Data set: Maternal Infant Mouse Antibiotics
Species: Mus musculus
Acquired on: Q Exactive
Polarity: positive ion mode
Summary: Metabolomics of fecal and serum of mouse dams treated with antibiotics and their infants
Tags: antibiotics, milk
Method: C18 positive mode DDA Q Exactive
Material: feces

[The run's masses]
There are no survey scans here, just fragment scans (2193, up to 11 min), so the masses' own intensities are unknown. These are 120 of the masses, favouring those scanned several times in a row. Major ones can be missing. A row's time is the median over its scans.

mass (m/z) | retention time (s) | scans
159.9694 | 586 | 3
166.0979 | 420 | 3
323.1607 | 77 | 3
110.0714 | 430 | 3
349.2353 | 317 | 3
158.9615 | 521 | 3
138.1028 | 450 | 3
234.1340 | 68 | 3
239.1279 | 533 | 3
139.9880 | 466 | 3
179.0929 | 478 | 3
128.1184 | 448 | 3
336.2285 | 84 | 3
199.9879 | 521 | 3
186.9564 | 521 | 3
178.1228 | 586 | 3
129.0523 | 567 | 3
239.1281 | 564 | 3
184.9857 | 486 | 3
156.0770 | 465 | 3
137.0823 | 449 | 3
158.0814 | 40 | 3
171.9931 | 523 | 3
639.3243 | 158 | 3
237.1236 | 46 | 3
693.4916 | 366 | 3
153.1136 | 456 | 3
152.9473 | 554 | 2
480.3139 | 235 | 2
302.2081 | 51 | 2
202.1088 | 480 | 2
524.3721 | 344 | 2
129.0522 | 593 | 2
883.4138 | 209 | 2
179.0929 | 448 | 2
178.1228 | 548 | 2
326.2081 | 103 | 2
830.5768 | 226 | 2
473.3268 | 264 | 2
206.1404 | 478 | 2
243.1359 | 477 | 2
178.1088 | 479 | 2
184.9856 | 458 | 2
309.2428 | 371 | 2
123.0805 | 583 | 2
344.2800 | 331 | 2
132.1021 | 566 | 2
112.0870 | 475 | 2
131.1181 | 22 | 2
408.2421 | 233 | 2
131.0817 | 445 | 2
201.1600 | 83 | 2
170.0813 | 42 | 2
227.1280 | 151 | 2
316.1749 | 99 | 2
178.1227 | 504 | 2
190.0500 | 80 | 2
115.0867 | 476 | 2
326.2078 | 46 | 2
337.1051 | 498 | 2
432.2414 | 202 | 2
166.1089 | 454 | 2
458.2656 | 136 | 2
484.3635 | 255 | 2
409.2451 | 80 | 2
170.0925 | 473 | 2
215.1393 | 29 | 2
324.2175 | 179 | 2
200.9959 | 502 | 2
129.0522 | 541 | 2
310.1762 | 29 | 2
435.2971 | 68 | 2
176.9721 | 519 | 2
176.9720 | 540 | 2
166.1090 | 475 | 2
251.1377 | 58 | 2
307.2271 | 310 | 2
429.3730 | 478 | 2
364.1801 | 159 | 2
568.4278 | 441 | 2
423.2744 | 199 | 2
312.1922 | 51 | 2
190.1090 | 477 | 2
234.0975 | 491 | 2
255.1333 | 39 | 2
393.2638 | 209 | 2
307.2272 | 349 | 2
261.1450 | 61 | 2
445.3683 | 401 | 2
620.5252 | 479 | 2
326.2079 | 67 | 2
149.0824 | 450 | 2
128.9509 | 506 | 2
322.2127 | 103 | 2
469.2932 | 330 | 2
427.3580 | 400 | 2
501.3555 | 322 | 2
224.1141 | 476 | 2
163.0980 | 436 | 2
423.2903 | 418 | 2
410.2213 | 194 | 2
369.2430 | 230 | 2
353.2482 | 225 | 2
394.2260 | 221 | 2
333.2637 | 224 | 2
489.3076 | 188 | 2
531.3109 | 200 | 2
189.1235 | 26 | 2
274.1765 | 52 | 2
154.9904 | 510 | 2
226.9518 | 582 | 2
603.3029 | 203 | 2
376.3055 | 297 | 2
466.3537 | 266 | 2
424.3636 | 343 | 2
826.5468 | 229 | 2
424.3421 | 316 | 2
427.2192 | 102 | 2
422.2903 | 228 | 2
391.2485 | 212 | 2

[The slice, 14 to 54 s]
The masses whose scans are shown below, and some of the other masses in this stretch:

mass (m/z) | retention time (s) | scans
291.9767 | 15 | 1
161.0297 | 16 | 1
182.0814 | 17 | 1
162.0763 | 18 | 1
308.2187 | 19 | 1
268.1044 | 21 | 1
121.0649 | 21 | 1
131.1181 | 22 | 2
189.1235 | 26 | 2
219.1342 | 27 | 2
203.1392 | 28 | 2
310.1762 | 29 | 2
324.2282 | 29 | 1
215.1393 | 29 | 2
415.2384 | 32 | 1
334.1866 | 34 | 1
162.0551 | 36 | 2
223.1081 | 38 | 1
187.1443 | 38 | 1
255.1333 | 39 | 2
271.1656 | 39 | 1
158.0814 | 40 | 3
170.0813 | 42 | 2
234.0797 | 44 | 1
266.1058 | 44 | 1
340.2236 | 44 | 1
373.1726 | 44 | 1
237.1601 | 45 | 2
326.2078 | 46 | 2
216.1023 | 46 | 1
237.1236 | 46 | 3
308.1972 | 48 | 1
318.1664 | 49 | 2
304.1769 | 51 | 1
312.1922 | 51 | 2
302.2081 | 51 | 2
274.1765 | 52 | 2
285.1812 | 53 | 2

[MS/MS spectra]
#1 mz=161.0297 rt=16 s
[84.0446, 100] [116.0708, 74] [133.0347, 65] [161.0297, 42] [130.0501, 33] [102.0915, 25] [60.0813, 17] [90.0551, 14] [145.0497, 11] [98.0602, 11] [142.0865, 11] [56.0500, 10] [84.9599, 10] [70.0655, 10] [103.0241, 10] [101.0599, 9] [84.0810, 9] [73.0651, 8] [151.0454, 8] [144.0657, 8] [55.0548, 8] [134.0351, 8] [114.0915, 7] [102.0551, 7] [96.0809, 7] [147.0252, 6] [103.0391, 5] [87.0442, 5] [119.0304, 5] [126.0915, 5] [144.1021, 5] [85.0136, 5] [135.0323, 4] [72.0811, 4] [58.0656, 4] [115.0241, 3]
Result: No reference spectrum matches. No formula scored well. Neutral losses: CO to 133.0347. Small ions: 90.0551 C3H8NO2+.

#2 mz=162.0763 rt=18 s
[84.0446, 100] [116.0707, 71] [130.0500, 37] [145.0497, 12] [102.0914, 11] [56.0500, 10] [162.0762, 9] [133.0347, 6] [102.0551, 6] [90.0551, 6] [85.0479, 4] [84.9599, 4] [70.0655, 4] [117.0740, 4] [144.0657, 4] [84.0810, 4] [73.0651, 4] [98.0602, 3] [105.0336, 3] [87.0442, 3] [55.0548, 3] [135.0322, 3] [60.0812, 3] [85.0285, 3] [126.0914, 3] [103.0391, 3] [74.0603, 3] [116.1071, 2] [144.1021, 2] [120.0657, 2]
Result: Peaks explained: 116.0707 C5H10NO2+, 84.0446 C4H6NO+. Likely Glutamic acid gamma methyl ester, COC(=O)CCC(N)C(=O)O (C6H11NO4, [M+H]+).
Candidates for C6H11NO4 [M+H]+, with the chance of each: Glutamic acid gamma methyl ester, COC(=O)CCC(N)C(=O)O (84%); other (16%)

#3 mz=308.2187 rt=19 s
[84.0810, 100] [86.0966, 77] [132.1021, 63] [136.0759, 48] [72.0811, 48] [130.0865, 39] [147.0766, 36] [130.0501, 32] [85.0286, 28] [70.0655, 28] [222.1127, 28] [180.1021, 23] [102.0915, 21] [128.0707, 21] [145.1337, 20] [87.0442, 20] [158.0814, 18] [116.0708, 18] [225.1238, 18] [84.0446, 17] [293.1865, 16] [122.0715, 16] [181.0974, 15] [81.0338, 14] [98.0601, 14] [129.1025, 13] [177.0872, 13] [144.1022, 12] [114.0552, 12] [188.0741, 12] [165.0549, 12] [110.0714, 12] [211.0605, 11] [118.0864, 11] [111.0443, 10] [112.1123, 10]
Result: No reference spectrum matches. No formula scored well. Small ions: 132.1021 C6H14NO2+, 130.0865 C6H12NO2+, 86.0966 C5H12N+, 84.0810 C5H10N+, 72.0811 C4H10N+. Possible markers: 86.0966 (leucine or isoleucine immonium), 84.0810 (lysine or pipecolate immonium).

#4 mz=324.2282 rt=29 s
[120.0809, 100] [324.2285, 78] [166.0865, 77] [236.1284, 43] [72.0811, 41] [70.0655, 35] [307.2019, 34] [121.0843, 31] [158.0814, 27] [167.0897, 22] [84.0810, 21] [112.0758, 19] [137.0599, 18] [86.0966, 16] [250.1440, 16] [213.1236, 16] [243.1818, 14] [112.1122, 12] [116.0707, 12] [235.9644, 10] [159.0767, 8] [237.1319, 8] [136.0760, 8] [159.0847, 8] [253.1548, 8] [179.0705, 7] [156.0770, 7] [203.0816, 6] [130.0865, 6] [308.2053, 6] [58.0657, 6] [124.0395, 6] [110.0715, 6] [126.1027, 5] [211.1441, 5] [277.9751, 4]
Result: Assigned ions: 236.1284 C13H18NO3+, 166.0865 C9H12NO2+, 120.0809 C8H10N+. Ion formula probably C17H30N3O3+.

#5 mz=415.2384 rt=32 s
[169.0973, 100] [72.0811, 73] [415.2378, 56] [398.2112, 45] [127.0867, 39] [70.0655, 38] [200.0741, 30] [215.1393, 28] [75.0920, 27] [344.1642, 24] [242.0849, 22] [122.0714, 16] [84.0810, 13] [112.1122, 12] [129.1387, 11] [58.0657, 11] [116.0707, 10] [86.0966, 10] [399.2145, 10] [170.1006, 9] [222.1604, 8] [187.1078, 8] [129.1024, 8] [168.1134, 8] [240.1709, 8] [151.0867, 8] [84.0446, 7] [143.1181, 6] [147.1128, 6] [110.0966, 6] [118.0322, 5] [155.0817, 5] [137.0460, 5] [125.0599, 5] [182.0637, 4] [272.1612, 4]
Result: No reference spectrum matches. Tentative formulas, best first: C27H31N2O2+ 0.73; C19H35N4O4S+ 0.27. Neutral losses: NH3 to 398.2112. Small ions: 169.0973 C8H13N2O2+, 127.0867 C6H11N2O+, 75.0920 C3H11N2+, 72.0811 C4H10N+, 70.0655 C4H8N+. Possible markers: 70.0655 (proline immonium).

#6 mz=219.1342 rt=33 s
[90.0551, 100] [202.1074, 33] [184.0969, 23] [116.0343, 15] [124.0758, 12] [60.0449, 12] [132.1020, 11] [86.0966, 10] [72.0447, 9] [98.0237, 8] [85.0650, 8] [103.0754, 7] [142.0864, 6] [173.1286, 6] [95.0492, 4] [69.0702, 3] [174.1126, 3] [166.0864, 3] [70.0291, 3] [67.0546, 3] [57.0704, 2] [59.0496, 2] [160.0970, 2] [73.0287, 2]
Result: C9H19N2O4+; most likely C9H18N2O4 as [M+H]+. No structure assigned.
Candidates for C9H18N2O4 [M+H]+, with the chance of each: Pantothenamide, CC(C)(CO)C(O)C(=O)NCCC(N)=O (47%); CC(C)(CN)C(O)C(=O)NCCC(=O)O (4%); other (49%)

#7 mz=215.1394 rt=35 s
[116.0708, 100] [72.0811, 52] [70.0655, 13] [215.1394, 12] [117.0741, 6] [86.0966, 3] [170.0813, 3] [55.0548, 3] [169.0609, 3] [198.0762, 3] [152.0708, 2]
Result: Valylproline, C10H18N2O3, [M+H]+, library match (level 2). SMILES C1(C(=O)O)CCCN1C(=O)C(N)C(C)C No standard was run, so an isomer is possible.

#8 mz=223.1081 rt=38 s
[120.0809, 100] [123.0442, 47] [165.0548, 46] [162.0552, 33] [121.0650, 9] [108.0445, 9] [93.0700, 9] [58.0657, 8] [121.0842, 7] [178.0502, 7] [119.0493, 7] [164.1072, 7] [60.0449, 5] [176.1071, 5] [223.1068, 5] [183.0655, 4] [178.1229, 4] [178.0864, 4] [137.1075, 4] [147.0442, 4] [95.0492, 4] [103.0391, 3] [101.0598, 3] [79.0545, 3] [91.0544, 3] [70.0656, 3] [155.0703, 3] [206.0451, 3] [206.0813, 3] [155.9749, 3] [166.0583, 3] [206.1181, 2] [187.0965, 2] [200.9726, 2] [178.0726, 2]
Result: C11H15N2O3+; most likely C11H14N2O3 as [M+H]+. No structure assigned. Likely class: Carboxylic acids and derivatives.

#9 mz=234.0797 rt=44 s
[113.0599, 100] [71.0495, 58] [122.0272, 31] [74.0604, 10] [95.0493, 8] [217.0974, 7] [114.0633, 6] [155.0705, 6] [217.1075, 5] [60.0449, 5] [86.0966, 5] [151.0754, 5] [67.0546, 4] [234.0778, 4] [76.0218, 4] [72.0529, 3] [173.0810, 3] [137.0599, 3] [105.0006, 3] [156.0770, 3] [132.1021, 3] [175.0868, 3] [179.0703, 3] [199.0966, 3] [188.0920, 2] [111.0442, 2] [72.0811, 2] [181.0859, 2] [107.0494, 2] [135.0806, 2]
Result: C9H16NO4S+; most likely C9H15NO4S as [M+H]+. No structure assigned. Likely class: Carboxylic acids and derivatives.
Candidates for C9H15NO4S [M+H]+, with the chance of each: CC=CC(CC(=O)O)SCC(N)C(=O)O (in silico) (7%); NC(CSCC=CCCC(=O)O)C(=O)O (in silico) (5%); other (88%)

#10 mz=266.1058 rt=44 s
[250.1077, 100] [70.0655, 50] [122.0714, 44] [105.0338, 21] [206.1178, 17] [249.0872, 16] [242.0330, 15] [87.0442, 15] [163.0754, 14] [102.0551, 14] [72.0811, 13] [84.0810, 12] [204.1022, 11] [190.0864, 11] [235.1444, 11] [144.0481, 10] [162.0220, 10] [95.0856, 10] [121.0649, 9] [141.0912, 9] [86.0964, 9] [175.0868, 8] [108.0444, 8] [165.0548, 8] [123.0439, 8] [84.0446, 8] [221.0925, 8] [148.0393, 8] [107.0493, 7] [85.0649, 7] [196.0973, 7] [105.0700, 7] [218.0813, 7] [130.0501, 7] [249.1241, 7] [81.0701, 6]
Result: Ion formula probably C10H20NO5S+. Another ion of the same compound would help confirm this.

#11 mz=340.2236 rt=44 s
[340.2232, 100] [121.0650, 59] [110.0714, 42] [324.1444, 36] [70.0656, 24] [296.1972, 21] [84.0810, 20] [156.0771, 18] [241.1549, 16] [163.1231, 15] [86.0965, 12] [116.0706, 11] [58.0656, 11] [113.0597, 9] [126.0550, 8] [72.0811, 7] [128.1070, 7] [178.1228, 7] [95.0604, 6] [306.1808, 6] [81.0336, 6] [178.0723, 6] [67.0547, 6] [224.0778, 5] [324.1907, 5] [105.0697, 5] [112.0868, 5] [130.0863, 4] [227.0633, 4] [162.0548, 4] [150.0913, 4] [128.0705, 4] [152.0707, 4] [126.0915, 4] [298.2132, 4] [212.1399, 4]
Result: Ion formula probably C17H30N3O4+.

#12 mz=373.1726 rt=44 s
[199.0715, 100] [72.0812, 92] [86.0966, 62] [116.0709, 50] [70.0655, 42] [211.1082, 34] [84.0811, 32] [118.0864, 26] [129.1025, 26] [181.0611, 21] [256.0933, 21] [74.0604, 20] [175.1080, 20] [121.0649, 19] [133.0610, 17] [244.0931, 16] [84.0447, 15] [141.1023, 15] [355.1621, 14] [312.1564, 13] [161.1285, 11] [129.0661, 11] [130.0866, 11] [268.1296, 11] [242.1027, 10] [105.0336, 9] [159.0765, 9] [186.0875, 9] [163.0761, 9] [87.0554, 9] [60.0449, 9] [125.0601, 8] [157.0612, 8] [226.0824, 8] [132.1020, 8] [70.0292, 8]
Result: Ion formula probably C15H25N4O7+.

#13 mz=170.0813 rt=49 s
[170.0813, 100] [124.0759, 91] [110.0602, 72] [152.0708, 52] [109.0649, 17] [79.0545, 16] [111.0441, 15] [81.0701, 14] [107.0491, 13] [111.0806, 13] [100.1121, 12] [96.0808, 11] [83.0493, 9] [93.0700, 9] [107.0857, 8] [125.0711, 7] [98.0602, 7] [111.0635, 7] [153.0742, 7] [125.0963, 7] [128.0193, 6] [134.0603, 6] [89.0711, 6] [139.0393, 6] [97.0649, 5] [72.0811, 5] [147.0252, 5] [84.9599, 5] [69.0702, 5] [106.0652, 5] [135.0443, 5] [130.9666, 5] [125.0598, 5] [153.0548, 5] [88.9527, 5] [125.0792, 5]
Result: The ion is C8H12NO3+.

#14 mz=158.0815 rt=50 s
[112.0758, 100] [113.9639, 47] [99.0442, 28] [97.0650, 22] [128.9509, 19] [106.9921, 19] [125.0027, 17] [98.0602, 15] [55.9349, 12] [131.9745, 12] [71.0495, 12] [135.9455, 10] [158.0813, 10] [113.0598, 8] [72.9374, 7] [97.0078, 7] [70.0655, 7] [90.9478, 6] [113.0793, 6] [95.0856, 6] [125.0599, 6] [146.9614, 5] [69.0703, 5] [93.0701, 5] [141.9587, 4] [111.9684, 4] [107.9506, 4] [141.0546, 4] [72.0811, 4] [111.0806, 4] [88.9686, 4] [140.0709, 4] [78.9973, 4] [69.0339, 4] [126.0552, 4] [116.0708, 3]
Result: C7H12NO3+; most likely C7H11NO3 as [M+H]+. No structure assigned.

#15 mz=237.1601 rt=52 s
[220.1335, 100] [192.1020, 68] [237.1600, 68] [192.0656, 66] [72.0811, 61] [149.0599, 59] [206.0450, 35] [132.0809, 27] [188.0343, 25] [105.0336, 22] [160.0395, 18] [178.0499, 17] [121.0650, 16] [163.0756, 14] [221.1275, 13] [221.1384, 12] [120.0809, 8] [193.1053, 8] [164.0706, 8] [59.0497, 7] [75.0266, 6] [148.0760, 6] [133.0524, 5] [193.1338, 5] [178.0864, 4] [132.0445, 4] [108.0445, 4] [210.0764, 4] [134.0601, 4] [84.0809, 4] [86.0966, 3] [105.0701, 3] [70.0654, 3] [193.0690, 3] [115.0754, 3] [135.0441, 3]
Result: The ion is C13H21N2O2+.
Candidates for C13H20N2O2 [M+H]+, with the chance of each: N-(4-aminobutyl)-3-(2-hydroxyphenyl)propanamide, NCCCCNC(=O)CCc1ccccc1O (13%); N-(4-aminobutyl)-3-(4-hydroxyphenyl)propanimidic acid, NCCCCNC(=O)CCc1ccc(O)cc1 (5%); NCCCCNC(=O)C(O)Cc1ccccc1 (in silico) (3%); other (79%)

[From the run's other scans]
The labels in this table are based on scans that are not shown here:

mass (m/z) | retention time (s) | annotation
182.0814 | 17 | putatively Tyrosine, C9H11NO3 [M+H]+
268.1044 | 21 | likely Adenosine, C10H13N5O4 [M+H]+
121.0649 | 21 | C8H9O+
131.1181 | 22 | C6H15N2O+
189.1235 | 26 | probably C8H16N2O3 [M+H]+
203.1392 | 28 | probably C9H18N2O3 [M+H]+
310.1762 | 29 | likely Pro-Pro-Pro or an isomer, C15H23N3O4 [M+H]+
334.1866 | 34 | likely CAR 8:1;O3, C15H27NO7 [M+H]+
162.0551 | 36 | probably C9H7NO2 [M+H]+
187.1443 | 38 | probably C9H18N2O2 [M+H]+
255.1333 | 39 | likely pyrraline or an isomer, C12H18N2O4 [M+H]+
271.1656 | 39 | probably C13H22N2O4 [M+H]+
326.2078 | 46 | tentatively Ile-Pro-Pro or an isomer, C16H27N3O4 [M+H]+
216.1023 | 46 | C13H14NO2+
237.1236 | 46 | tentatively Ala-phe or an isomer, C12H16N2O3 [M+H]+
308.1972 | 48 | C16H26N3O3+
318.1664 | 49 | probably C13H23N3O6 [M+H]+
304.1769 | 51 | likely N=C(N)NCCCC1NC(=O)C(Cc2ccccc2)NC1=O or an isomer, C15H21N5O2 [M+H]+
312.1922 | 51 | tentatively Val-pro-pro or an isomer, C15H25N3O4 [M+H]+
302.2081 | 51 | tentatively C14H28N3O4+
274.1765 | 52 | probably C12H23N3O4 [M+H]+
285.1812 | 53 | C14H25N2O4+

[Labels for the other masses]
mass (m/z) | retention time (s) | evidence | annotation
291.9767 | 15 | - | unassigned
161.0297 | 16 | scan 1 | unassigned
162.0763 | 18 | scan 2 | likely Glutamic acid gamma methyl ester, C6H11NO4 [M+H]+
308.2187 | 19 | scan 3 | unassigned
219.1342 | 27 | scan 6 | probably C9H18N2O4 [M+H]+
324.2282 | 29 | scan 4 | tentatively C17H30N3O3+
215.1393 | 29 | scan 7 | putatively Valylproline, C10H18N2O3 [M+H]+
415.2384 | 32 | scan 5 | unassigned
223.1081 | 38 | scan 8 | probably C11H14N2O3 [M+H]+
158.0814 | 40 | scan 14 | probably C7H11NO3 [M+H]+
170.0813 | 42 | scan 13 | C8H12NO3+
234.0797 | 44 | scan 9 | probably C9H15NO4S [M+H]+
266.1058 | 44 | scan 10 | tentatively C10H20NO5S+
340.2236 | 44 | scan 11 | tentatively C17H30N3O4+
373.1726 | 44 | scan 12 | tentatively C15H25N4O7+
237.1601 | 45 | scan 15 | C13H21N2O2+